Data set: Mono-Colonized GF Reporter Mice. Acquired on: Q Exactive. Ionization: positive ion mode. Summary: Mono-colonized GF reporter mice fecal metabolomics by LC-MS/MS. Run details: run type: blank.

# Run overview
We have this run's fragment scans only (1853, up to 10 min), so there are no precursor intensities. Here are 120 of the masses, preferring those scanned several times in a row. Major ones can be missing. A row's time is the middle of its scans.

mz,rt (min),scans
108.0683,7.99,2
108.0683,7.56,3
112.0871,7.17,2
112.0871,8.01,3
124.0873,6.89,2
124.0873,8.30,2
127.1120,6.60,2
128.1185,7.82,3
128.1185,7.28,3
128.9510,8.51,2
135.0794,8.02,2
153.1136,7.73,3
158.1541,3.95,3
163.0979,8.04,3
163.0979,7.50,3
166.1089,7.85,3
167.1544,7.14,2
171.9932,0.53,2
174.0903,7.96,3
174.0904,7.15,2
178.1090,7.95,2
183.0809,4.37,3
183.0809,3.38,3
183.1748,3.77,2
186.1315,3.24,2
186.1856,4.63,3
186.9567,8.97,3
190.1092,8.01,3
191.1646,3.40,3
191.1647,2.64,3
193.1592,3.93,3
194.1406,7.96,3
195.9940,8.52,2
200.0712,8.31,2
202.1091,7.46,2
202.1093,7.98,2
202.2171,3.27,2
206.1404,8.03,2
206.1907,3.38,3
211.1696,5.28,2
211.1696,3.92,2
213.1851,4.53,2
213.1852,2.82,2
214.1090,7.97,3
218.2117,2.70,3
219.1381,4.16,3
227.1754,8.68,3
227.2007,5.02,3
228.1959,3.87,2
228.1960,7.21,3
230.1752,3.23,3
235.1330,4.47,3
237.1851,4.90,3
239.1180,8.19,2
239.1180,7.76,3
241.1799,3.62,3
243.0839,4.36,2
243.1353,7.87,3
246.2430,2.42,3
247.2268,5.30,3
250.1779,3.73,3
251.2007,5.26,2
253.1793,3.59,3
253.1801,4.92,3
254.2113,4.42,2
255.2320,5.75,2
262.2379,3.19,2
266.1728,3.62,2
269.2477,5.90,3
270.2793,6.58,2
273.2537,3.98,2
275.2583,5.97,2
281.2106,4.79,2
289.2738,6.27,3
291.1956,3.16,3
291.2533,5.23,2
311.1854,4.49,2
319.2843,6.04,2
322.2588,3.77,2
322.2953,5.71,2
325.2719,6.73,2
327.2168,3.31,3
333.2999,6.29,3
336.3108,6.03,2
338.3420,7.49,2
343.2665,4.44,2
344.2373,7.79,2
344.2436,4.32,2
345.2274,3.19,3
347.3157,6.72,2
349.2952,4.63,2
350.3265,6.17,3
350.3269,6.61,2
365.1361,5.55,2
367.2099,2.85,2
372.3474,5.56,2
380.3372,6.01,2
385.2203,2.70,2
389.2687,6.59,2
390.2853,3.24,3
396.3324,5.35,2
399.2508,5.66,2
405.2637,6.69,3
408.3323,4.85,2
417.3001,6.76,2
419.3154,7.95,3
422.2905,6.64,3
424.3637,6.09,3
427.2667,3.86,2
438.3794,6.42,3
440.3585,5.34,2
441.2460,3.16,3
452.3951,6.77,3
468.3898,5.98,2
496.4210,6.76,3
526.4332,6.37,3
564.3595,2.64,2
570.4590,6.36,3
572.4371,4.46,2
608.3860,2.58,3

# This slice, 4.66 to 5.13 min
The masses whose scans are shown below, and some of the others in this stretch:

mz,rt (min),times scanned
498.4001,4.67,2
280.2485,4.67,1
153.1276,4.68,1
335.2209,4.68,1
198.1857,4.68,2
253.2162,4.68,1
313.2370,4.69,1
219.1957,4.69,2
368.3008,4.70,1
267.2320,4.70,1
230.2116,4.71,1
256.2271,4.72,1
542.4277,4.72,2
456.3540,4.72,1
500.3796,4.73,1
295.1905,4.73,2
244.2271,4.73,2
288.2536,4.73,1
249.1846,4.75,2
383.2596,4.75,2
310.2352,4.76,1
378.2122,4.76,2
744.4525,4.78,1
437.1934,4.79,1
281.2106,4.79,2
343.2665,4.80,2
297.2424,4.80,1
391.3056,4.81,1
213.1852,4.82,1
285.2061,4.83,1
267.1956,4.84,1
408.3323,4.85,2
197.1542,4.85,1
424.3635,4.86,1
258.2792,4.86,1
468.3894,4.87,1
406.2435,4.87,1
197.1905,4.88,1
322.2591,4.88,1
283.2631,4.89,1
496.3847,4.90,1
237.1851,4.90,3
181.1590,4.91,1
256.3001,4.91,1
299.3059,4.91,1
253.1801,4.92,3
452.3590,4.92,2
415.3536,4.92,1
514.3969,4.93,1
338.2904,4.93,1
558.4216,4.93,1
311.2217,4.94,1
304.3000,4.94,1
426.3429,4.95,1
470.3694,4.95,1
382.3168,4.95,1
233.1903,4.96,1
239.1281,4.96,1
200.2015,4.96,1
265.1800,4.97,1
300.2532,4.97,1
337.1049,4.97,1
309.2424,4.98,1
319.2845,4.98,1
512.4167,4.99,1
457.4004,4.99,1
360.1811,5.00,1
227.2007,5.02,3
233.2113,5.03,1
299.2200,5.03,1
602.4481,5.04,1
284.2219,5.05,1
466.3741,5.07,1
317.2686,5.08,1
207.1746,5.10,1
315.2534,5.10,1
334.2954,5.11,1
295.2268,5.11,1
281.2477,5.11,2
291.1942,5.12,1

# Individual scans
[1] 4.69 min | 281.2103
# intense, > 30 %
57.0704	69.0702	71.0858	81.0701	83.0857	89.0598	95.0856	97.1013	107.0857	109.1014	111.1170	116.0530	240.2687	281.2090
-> Fragments with one fitting formula: 111.1170 C8H15+, 109.1014 C8H13+, 107.0857 C8H11+, 97.1013 C7H13+, 95.0856 C7H11+, 89.0598 C4H9O2+, 83.0857 C6H11+, 81.0701 C6H9+, 71.0858 C5H11+, 69.0702 C5H9+, 57.0704 C4H9+. Formula: undetermined. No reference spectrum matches.

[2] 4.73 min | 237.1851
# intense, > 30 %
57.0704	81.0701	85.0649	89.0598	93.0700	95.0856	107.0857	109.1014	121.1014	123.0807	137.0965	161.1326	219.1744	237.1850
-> Composition C15H25O2+; not identified further. Confidence 1.00.
Peak formulas, by exact mass:
- 237.1850: C15H25O2+ precursor
- 219.1744: C15H23O+ (H2O lost)
- 161.1326: C12H17+ (C3H8O2 lost)
- 137.0965: C9H13O+
- 123.0807: C8H11O+
- 109.1014: C8H13+
- 107.0857: C8H11+
- 95.0856: C7H11+
- 93.0700: C7H9+
- 85.0649: C5H9O+
- 81.0701: C6H9+
- 57.0704: C4H9+

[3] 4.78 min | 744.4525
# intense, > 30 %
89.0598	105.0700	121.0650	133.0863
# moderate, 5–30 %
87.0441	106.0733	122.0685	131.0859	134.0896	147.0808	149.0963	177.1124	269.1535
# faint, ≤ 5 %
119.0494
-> Likely formula C38H62O13 ([M+NH4]+, ion C38H66NO13+). Confidence 0.88.
Peak formulas, by exact mass:
- 269.1535: C18H21O2+
- 177.1124: C8H17O4+
- 149.0963: C10H13O+
- 147.0808: C10H11O+
- 133.0863: C6H13O3+
- 131.0859: C10H11+
- 121.0650: C8H9O+
- 119.0494: C8H7O+
- 105.0700: C8H9+
- 89.0598: C4H9O2+
- 87.0441: C4H7O2+

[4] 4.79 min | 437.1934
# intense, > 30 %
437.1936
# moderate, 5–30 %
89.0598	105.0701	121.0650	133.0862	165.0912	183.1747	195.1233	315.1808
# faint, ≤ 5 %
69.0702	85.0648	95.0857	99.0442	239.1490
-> Tentative composition C24H30NaO6+. Another ion of the same compound would help confirm this. Confidence 0.72.
Peak formulas, by exact mass:
- 437.1936: C24H30NaO6+ precursor
- 315.1808: C16H27O6+
- 239.1490: C10H23O6+
- 195.1233: C8H19O5+
- 183.1747: C12H23O+
- 165.0912: C10H13O2+
- 121.0650: C8H9O+
- 105.0701: C8H9+
- 99.0442: C5H7O2+
- 95.0857: C7H11+
- 85.0648: C5H9O+
- 69.0702: C5H9+

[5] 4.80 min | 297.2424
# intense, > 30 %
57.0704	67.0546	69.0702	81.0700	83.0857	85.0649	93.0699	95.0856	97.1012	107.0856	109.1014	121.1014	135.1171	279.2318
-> Composition C18H33O3+; not identified further. Confidence 1.00.
Peak formulas, by exact mass:
- 279.2318: C18H31O2+ (H2O lost)
- 135.1171: C10H15+
- 109.1014: C8H13+
- 107.0856: C8H11+
- 97.1012: C7H13+
- 95.0856: C7H11+
- 93.0699: C7H9+
- 85.0649: C5H9O+
- 83.0857: C6H11+
- 81.0700: C6H9+
- 69.0702: C5H9+
- 67.0546: C5H7+
- 57.0704: C4H9+

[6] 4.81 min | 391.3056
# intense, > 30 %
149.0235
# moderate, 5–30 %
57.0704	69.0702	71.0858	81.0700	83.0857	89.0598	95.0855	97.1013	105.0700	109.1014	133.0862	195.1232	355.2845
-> Likely formula C21H42O6 ([M+H]+, ion C21H43O6+). Confidence 0.82.
Peak formulas, by exact mass:
- 355.2845: C21H39O4+ (2 H2O lost)
- 195.1232: C8H19O5+
- 109.1014: C8H13+
- 105.0700: C8H9+
- 97.1013: C7H13+
- 95.0855: C7H11+
- 83.0857: C6H11+
- 81.0700: C6H9+
- 71.0858: C5H11+
- 69.0702: C5H9+
- 57.0704: C4H9+

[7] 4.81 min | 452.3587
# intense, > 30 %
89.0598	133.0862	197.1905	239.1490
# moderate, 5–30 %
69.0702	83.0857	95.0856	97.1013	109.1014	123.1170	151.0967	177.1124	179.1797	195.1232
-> Likely formula C23H46O7 ([M+NH4]+, ion C23H50NO7+). Confidence 0.92.
Peak formulas, by exact mass:
- 239.1490: C10H23O6+
- 197.1905: C13H25O+
- 195.1232: C8H19O5+
- 179.1797: C13H23+
- 177.1124: C8H17O4+
- 151.0967: C6H15O4+
- 133.0862: C6H13O3+
- 123.1170: C9H15+
- 109.1014: C8H13+
- 97.1013: C7H13+
- 95.0856: C7H11+
- 89.0598: C4H9O2+
- 83.0857: C6H11+
- 69.0702: C5H9+

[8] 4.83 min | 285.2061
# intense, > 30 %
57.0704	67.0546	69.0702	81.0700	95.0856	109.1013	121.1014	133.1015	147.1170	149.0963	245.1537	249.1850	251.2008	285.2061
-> Composition C16H29O4+; not identified further. Confidence 1.00.
Peak formulas, by exact mass:
- 285.2061: C16H29O4+ precursor
- 249.1850: C16H25O2+ (2 H2O lost)
- 149.0963: C10H13O+
- 147.1170: C11H15+
- 133.1015: C10H13+
- 109.1013: C8H13+
- 95.0856: C7H11+
- 81.0700: C6H9+
- 69.0702: C5H9+
- 67.0546: C5H7+
- 57.0704: C4H9+

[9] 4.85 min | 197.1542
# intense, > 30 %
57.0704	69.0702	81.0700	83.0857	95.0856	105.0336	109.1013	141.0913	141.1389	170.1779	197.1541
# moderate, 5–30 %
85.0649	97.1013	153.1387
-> Composition C12H21O2+; not identified further. Confidence 1.00.
Peak formulas, by exact mass:
- 197.1541: C12H21O2+ precursor
- 141.0913: C8H13O2+ (C4H8 lost)
- 109.1013: C8H13+ (C4H8O2 lost)
- 97.1013: C7H13+
- 95.0856: C7H11+
- 85.0649: C5H9O+
- 83.0857: C6H11+
- 81.0700: C6H9+
- 69.0702: C5H9+
- 57.0704: C4H9+

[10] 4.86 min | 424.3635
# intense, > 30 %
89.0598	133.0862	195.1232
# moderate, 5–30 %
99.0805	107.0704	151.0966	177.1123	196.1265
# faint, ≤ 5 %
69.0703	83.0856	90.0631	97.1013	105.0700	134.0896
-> Likely formula C22H46O6 ([M+NH4]+, ion C22H50NO6+). Confidence 0.90.
Peak formulas, by exact mass:
- 195.1232: C8H19O5+
- 151.0966: C6H15O4+
- 107.0704: C4H11O3+
- 99.0805: C6H11O+

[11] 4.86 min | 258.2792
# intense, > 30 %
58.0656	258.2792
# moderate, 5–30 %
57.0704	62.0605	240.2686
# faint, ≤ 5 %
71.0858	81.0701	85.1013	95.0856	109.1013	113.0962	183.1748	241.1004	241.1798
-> Likely formula C16H35NO ([M+H]+, ion C16H36NO+). Confidence 0.84.
Peak formulas, by exact mass:
- 258.2792: C16H36NO+ precursor
- 240.2686: C16H34N+ (H2O lost)
- 113.0962: C7H13O+
- 109.1013: C8H13+
- 95.0856: C7H11+
- 85.1013: C6H13+
- 81.0701: C6H9+
- 71.0858: C5H11+
- 62.0605: C2H8NO+
- 58.0656: C3H8N+
- 57.0704: C4H9+

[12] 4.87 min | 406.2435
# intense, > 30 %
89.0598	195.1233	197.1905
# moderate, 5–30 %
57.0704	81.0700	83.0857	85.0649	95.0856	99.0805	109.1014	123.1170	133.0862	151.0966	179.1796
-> Likely formula C19H32O8 ([M+NH4]+, ion C19H36NO8+). Confidence 0.88.
Peak formulas, by exact mass:
- 197.1905: C13H25O+
- 195.1233: C8H19O5+
- 179.1796: C13H23+
- 151.0966: C6H15O4+
- 133.0862: C6H13O3+
- 123.1170: C9H15+
- 109.1014: C8H13+
- 99.0805: C6H11O+
- 95.0856: C7H11+
- 89.0598: C4H9O2+
- 85.0649: C5H9O+
- 83.0857: C6H11+
- 81.0700: C6H9+
- 57.0704: C4H9+

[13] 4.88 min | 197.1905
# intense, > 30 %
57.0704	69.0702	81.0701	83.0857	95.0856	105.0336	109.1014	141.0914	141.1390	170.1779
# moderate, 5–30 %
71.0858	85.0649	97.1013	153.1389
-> Composition C13H25O+; not identified further. Confidence 0.99.
Peak formulas, by exact mass:
- 109.1014: C8H13+ (C5H12O lost)
- 97.1013: C7H13+
- 95.0856: C7H11+
- 85.0649: C5H9O+
- 83.0857: C6H11+
- 81.0701: C6H9+
- 71.0858: C5H11+
- 69.0702: C5H9+
- 57.0704: C4H9+

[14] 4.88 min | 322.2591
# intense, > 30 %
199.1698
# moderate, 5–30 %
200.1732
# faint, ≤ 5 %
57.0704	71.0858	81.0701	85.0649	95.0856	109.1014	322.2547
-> Likely formula C16H32O5 ([M+NH4]+, ion C16H36NO5+). Much of the strong signal is not assigned to this ion.

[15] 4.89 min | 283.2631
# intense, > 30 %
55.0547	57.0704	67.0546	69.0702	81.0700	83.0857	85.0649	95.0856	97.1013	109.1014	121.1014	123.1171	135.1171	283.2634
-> Likely formula C18H34O2 ([M+H]+, ion C18H35O2+). Confidence 0.79.
Peak formulas, by exact mass:
- 283.2634: C18H35O2+ precursor
- 135.1171: C10H15+
- 123.1171: C9H15+
- 109.1014: C8H13+
- 97.1013: C7H13+
- 95.0856: C7H11+
- 85.0649: C5H9O+
- 83.0857: C6H11+
- 81.0700: C6H9+
- 69.0702: C5H9+
- 67.0546: C5H7+
- 57.0704: C4H9+
- 55.0547: C4H7+

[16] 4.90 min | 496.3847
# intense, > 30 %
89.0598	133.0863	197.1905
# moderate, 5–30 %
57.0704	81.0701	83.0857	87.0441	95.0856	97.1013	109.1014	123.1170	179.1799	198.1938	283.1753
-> Likely formula C25H50O8 ([M+NH4]+, ion C25H54NO8+). Confidence 0.84.
Peak formulas, by exact mass:
- 283.1753: C12H27O7+
- 197.1905: C13H25O+
- 179.1799: C13H23+
- 133.0863: C6H13O3+
- 123.1170: C9H15+
- 109.1014: C8H13+
- 97.1013: C7H13+
- 95.0856: C7H11+
- 89.0598: C4H9O2+
- 87.0441: C4H7O2+
- 83.0857: C6H11+
- 81.0701: C6H9+
- 57.0704: C4H9+

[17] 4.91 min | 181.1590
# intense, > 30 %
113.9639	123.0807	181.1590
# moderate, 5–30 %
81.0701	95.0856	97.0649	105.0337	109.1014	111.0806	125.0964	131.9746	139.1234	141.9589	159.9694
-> Composition C12H21O+; not identified further.

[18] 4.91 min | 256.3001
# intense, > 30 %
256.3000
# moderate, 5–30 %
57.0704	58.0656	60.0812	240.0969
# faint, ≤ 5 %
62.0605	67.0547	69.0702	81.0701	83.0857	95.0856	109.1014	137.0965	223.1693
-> Composition C17H38N+; not identified further. Confidence 1.00.
Peak formulas, by exact mass:
- 256.3000: C17H38N+ precursor
- 83.0857: C6H11+
- 69.0702: C5H9+
- 57.0704: C4H9+

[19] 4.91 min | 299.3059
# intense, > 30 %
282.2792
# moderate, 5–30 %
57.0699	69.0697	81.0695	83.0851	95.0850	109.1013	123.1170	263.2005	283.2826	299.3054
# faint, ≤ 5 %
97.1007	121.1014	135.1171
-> Likely formula C18H38N2O ([M+H]+, ion C18H39N2O+). Confidence 0.70.
Peak formulas, by exact mass:
- 299.3054: C18H39N2O+ precursor
- 282.2792: C18H36NO+ (NH3 lost)
- 135.1171: C10H15+
- 123.1170: C9H15+
- 109.1013: C8H13+
- 97.1007: C7H13+
- 95.0850: C7H11+
- 83.0851: C6H11+
- 81.0695: C6H9+
- 69.0697: C5H9+
- 57.0699: C4H9+

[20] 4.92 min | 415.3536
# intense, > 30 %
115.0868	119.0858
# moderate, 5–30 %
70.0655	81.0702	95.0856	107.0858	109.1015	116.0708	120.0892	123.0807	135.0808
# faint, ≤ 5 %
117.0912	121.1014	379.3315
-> Likely formula C23H46N2O4 ([M+H]+, ion C23H47N2O4+). Confidence 0.91.
Candidates for C23H46N2O4 [M+H]+, with the chance of each:
- 3-hydroxyoctadecanoyl ornithine, CCCCCCCCCCCCCCCC(O)CC(=O)NC(CCCN)C(=O)O 11%
- other 89%
Peak formulas, by exact mass:
- 135.0808: C9H11O+
- 123.0807: C8H11O+
- 119.0858: C9H11+
- 116.0708: C5H10NO2+
- 115.0868: C5H11N2O+
- 109.1015: C8H13+
- 107.0858: C8H11+
- 95.0856: C7H11+
- 81.0702: C6H9+
- 70.0655: C4H8N+

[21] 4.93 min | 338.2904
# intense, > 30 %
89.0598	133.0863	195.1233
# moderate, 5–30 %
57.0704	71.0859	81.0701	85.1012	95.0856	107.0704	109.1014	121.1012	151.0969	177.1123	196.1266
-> Likely formula C17H36O5 ([M+NH4]+, ion C17H40NO5+). Confidence 0.94.
Candidates for C17H36O5 [M+NH4]+, with the chance of each:
- 2-[2-[2-(2-nonoxyethoxy)ethoxy]ethoxy]ethanol, CCCCCCCCCOCCOCCOCCOCCO 29%
- 2-[2-[2-[2-(7-methyloctoxy)ethoxy]ethoxy]ethoxy]ethanol, CC(C)CCCCCCOCCOCCOCCOCCO 18%
- 2-[2-[2-[2-(6-methyloctoxy)ethoxy]ethoxy]ethoxy]ethanol, CCC(C)CCCCCOCCOCCOCCOCCO 9%
- other 44%
Peak formulas, by exact mass:
- 195.1233: C8H19O5+
- 151.0969: C6H15O4+
- 109.1014: C8H13+
- 107.0704: C4H11O3+
- 95.0856: C7H11+
- 85.1012: C6H13+
- 81.0701: C6H9+
- 71.0859: C5H11+
- 57.0704: C4H9+

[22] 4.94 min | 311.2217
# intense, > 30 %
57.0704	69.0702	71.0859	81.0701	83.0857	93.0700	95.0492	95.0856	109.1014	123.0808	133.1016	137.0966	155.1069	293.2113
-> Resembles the [M+H-H2O]+ spectrum of 8-hydroxy-8-(3-octyloxiran-2-yl)octanoic acid (CCCCCCCCC1OC1C(O)CCCCCCC(=O)O, m/z 297.2424); the precursor differs by +O -H2. Ion formula C18H31O4+. Treat the relationship as a lead only.
Peak formulas, by exact mass:
- 293.2113: C18H29O3+ (H2O lost)
- 155.1069: C9H15O2+
- 137.0966: C9H13O+
- 123.0808: C8H11O+
- 109.1014: C8H13+
- 95.0856: C7H11+
- 95.0492: C6H7O+
- 93.0700: C7H9+
- 83.0857: C6H11+
- 81.0701: C6H9+
- 71.0859: C5H11+
- 69.0702: C5H9+
- 57.0704: C4H9+

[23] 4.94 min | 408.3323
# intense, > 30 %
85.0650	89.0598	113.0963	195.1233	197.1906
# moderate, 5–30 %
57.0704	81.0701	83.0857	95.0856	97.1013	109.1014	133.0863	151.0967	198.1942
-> Appears at about the same time as scan 6, and the two masses fit one molecule, C21H42O6, as [M+H]+ there and [M+NH4]+ here. The ion is then C21H46NO6+.
Peak formulas, by exact mass:
- 197.1906: C13H25O+
- 195.1233: C8H19O5+
- 151.0967: C6H15O4+
- 113.0963: C7H13O+
- 109.1014: C8H13+
- 97.1013: C7H13+
- 95.0856: C7H11+
- 85.0650: C5H9O+
- 83.0857: C6H11+
- 81.0701: C6H9+
- 57.0704: C4H9+

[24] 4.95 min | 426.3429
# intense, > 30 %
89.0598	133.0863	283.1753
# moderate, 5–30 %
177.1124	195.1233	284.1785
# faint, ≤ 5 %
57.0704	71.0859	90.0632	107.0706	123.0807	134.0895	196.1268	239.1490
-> Likely formula C21H44O7 ([M+NH4]+, ion C21H48NO7+). Confidence 0.93.
Candidates for C21H44O7 [M+NH4]+, with the chance of each:
- CCCCCCC(CC)OCCOCCOCCOCCOCCOCCO 7%
- CCCCCCCC(C)OCCOCCOCCOCCOCCOCCO (in silico) 6%
- CCCCCCCCCOCCOCCOCCOCCOCCOCCO 5%
- CCCCC(CCCC)OCCOCCOCCOCCOCCOCCO (in silico) 4%
- CCCCCC(CCC)OCCOCCOCCOCCOCCOCCO 3%
- other 75%
Peak formulas, by exact mass:
- 283.1753: C12H27O7+
- 195.1233: C8H19O5+
- 177.1124: C8H17O4+
- 133.0863: C6H13O3+
- 89.0598: C4H9O2+

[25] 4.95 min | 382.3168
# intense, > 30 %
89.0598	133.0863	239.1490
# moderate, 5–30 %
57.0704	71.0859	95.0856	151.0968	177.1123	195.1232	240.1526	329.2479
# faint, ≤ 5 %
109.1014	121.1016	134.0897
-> Likely formula C19H40O6 ([M+NH4]+, ion C19H44NO6+). Confidence 0.97.
Candidates for C19H40O6 [M+NH4]+, with the chance of each:
- CCCCCCCC(C)OCCOCCOCCOCCOCCO 18%
- 3,6,9,12,15-Pentaoxatetracosan-1-ol, CCCCCCCCCOCCOCCOCCOCCOCCO 6%
- CCCCCCC(CC)OCCOCCOCCOCCOCCO 5%
- other 71%
Peak formulas, by exact mass:
- 239.1490: C10H23O6+
- 195.1232: C8H19O5+
- 177.1123: C8H17O4+
- 151.0968: C6H15O4+
- 133.0863: C6H13O3+
- 109.1014: C8H13+
- 95.0856: C7H11+
- 89.0598: C4H9O2+
- 71.0859: C5H11+
- 57.0704: C4H9+

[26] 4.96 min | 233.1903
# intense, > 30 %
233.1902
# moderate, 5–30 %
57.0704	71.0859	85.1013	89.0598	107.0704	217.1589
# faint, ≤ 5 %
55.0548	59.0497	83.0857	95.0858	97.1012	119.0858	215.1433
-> Composition C16H25O+; not identified further. Confidence 0.99.
Peak formulas, by exact mass:
- 233.1902: C16H25O+ precursor
- 217.1589: C15H21O+ (CH4 lost)
- 119.0858: C9H11+
- 97.1012: C7H13+
- 95.0858: C7H11+
- 85.1013: C6H13+
- 83.0857: C6H11+
- 71.0859: C5H11+
- 59.0497: C3H7O+
- 57.0704: C4H9+
- 55.0548: C4H7+

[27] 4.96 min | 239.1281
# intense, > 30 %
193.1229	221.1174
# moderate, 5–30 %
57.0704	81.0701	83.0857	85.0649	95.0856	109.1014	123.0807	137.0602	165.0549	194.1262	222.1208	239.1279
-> Composition C13H19O4+; not identified further. Confidence 1.00.
Peak formulas, by exact mass:
- 239.1279: C13H19O4+ precursor
- 221.1174: C13H17O3+ (H2O lost)
- 193.1229: C12H17O2+ (CH2O2 lost)
- 165.0549: C9H9O3+ (C4H10O lost)
- 137.0602: C8H9O2+
- 123.0807: C8H11O+
- 109.1014: C8H13+
- 95.0856: C7H11+
- 85.0649: C5H9O+
- 83.0857: C6H11+
- 81.0701: C6H9+
- 57.0704: C4H9+

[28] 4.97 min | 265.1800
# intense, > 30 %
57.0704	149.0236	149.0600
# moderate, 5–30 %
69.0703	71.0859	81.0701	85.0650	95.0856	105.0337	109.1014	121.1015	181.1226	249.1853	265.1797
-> Composition C16H25O3+; not identified further. Confidence 0.97.
Peak formulas, by exact mass:
- 265.1797: C16H25O3+ precursor
- 181.1226: C11H17O2+ (C5H8O lost)
- 149.0600: C9H9O2+
- 109.1014: C8H13+
- 105.0337: C7H5O+
- 95.0856: C7H11+
- 85.0650: C5H9O+
- 81.0701: C6H9+
- 71.0859: C5H11+
- 69.0703: C5H9+
- 57.0704: C4H9+

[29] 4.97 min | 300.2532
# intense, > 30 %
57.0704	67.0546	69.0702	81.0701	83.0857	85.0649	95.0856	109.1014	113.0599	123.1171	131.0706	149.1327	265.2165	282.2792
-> Likely formula C17H30O3 ([M+NH4]+, ion C17H34NO3+). Confidence 0.90.
Peak formulas, by exact mass:
- 265.2165: C17H29O2+ (H2O + NH3 lost)
- 149.1327: C11H17+
- 131.0706: C6H11O3+
- 123.1171: C9H15+
- 113.0599: C6H9O2+
- 109.1014: C8H13+
- 95.0856: C7H11+
- 85.0649: C5H9O+
- 83.0857: C6H11+
- 81.0701: C6H9+
- 69.0702: C5H9+
- 67.0546: C5H7+
- 57.0704: C4H9+

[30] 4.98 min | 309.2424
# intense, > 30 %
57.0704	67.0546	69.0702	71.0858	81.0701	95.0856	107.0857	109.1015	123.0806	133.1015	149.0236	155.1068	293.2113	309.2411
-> Composition C19H33O3+; not identified further. Confidence 1.00.
Peak formulas, by exact mass:
- 309.2411: C19H33O3+ precursor
- 293.2113: C18H29O3+ (CH4 lost)
- 155.1068: C9H15O2+
- 133.1015: C10H13+
- 123.0806: C8H11O+
- 109.1015: C8H13+
- 107.0857: C8H11+
- 95.0856: C7H11+
- 81.0701: C6H9+
- 71.0858: C5H11+
- 69.0702: C5H9+
- 67.0546: C5H7+
- 57.0704: C4H9+

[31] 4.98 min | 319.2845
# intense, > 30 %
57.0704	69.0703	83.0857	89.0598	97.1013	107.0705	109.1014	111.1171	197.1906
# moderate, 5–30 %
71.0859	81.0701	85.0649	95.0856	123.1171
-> Likely formula C18H38O4 ([M+H]+, ion C18H39O4+). Confidence 0.88.
Peak formulas, by exact mass:
- 123.1171: C9H15+
- 111.1171: C8H15+
- 109.1014: C8H13+
- 107.0705: C4H11O3+
- 97.1013: C7H13+
- 95.0856: C7H11+
- 85.0649: C5H9O+
- 83.0857: C6H11+
- 81.0701: C6H9+
- 71.0859: C5H11+
- 69.0703: C5H9+
- 57.0704: C4H9+

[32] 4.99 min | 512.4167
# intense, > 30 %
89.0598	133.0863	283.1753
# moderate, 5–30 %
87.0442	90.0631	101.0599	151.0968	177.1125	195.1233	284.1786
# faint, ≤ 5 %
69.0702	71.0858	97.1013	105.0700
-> Likely formula C26H54O8 ([M+NH4]+, ion C26H58NO8+). Confidence 0.78.
Candidates for C26H54O8 [M+NH4]+, with the chance of each:
- CCCCCCCCCCCCC(O)COCCOCCOCCOCCOCCOCCO 5%
- Dodecylheptaglycol, CCCCCCCCCCCCOCCOCCOCCOCCOCCOCCOCCO 5%
- other 90%
Peak formulas, by exact mass:
- 283.1753: C12H27O7+
- 195.1233: C8H19O5+
- 177.1125: C8H17O4+
- 151.0968: C6H15O4+
- 133.0863: C6H13O3+
- 105.0700: C8H9+
- 101.0599: C5H9O2+
- 97.1013: C7H13+
- 89.0598: C4H9O2+
- 87.0442: C4H7O2+
- 71.0858: C5H11+
- 69.0702: C5H9+

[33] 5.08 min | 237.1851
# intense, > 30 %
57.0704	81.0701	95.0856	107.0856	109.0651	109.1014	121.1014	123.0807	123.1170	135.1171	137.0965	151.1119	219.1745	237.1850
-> Composition C15H25O2+; not identified further. Confidence 1.00.
Peak formulas, by exact mass:
- 237.1850: C15H25O2+ precursor
- 219.1745: C15H23O+ (H2O lost)
- 151.1119: C10H15O+ (C5H10O lost)
- 137.0965: C9H13O+
- 135.1171: C10H15+
- 123.1170: C9H15+
- 123.0807: C8H11O+
- 109.1014: C8H13+
- 109.0651: C7H9O+
- 107.0856: C8H11+
- 95.0856: C7H11+
- 81.0701: C6H9+
- 57.0704: C4H9+

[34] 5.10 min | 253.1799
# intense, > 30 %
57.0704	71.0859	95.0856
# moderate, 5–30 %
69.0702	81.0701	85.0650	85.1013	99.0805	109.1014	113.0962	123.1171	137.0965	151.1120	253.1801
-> Composition C15H25O3+; not identified further. Confidence 1.00.
Peak formulas, by exact mass:
- 253.1801: C15H25O3+ precursor
- 151.1120: C10H15O+
- 137.0965: C9H13O+
- 123.1171: C9H15+
- 113.0962: C7H13O+
- 109.1014: C8H13+
- 99.0805: C6H11O+
- 95.0856: C7H11+
- 85.1013: C6H13+
- 85.0650: C5H9O+
- 81.0701: C6H9+
- 71.0859: C5H11+
- 69.0702: C5H9+
- 57.0704: C4H9+

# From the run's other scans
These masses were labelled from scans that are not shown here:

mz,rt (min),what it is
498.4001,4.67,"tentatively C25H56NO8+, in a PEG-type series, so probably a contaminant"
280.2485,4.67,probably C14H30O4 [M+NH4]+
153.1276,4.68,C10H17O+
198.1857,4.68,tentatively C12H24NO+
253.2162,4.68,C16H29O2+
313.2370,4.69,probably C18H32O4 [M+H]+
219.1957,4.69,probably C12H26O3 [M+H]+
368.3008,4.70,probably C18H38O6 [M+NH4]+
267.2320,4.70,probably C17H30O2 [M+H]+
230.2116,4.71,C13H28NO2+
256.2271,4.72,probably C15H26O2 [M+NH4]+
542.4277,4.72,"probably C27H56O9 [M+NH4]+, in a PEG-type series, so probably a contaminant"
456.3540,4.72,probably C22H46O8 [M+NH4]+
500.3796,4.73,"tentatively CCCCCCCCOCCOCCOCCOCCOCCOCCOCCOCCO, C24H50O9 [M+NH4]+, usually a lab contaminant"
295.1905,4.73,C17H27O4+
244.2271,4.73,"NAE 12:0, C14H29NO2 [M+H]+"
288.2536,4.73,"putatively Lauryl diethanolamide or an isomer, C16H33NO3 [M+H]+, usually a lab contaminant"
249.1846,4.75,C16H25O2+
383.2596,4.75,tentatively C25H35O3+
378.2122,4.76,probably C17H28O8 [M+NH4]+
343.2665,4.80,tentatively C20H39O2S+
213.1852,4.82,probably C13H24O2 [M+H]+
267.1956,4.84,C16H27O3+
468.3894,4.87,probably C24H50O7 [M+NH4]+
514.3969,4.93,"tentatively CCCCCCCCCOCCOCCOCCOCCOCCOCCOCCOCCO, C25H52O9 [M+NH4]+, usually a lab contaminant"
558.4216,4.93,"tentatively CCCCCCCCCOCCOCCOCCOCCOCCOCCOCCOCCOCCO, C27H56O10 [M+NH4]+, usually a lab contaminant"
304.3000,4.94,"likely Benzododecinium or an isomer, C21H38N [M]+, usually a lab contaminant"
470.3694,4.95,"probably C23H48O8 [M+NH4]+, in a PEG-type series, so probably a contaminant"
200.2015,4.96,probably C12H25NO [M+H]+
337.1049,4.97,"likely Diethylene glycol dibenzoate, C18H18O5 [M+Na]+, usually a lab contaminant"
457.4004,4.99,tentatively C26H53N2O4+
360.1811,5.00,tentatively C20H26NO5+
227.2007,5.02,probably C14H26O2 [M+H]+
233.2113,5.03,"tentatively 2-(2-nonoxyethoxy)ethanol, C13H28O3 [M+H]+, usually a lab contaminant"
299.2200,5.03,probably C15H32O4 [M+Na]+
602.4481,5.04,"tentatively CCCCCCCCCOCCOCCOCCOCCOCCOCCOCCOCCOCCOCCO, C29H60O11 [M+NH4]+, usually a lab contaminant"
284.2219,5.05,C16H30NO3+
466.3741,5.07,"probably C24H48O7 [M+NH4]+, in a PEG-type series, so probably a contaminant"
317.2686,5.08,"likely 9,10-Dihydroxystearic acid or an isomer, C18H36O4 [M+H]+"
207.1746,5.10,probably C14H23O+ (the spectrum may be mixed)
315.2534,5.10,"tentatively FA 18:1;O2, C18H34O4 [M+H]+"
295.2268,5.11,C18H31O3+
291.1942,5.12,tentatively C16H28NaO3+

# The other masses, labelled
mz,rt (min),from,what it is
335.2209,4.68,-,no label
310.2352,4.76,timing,"probably [M+Na]+ of the molecule that gives 288.2536 (putatively Lauryl diethanolamide or an isomer), usually a lab contaminant"
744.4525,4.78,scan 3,probably C38H62O13 [M+NH4]+
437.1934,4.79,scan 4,tentatively C24H30NaO6+
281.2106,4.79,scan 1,no label
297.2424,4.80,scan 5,C18H33O3+
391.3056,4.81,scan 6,probably C21H42O6 [M+H]+
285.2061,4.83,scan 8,C16H29O4+
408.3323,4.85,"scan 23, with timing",probably [M+NH4]+ of the molecule that gives 391.3056 (C21H42O6)
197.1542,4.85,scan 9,C12H21O2+
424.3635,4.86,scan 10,probably C22H46O6 [M+NH4]+
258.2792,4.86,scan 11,probably C16H35NO [M+H]+
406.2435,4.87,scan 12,probably C19H32O8 [M+NH4]+
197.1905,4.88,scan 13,C13H25O+
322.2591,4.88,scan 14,probably C16H32O5 [M+NH4]+ (the spectrum may be mixed)
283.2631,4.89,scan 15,probably C18H34O2 [M+H]+
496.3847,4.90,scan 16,probably C25H50O8 [M+NH4]+
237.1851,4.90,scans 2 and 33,C15H25O2+
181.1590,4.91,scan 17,probably C12H21O+
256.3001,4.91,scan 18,C17H38N+
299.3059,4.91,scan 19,probably C18H38N2O [M+H]+
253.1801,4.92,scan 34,C15H25O3+
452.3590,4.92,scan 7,probably C23H46O7 [M+NH4]+
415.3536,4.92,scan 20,probably C23H46N2O4 [M+H]+
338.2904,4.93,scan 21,"probably C17H36O5 [M+NH4]+, in a PEG-type series, so probably a contaminant"
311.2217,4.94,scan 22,C18H31O4+
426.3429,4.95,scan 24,"probably C21H44O7 [M+NH4]+, in a PEG-type series, so probably a contaminant"
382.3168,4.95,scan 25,"probably C19H40O6 [M+NH4]+, in a PEG-type series, so probably a contaminant"
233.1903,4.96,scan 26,C16H25O+
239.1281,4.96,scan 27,C13H19O4+
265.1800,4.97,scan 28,C16H25O3+
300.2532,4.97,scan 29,probably C17H30O3 [M+NH4]+
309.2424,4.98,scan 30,C19H33O3+
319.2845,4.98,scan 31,probably C18H38O4 [M+H]+
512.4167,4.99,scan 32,probably C26H54O8 [M+NH4]+
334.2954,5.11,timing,"probably [M+NH4]+ of the molecule that gives 317.2686 (likely 9,10-Dihydroxystearic acid or an isomer)"
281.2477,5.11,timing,"probably [M+H-2H2O]+ of the molecule that gives 317.2686 (likely 9,10-Dihydroxystearic acid or an isomer)"

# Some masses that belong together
- At 4.73 min, 2 masses probably come from one molecule, putatively Lauryl diethanolamide or an isomer (C16H33NO3), usually a lab contaminant: 288.2536 [M+H]+ and 310.2352 [M+Na]+.
- At 4.81 min, 2 masses probably come from one molecule, C21H42O6: 391.3056 [M+H]+ and 408.3323 [M+NH4]+.
- At 5.08 min, 3 masses probably come from one molecule, likely 9,10-Dihydroxystearic acid or an isomer (C18H36O4): 317.2686 [M+H]+, 334.2954 [M+NH4]+ and 281.2477 [M+H-2H2O]+.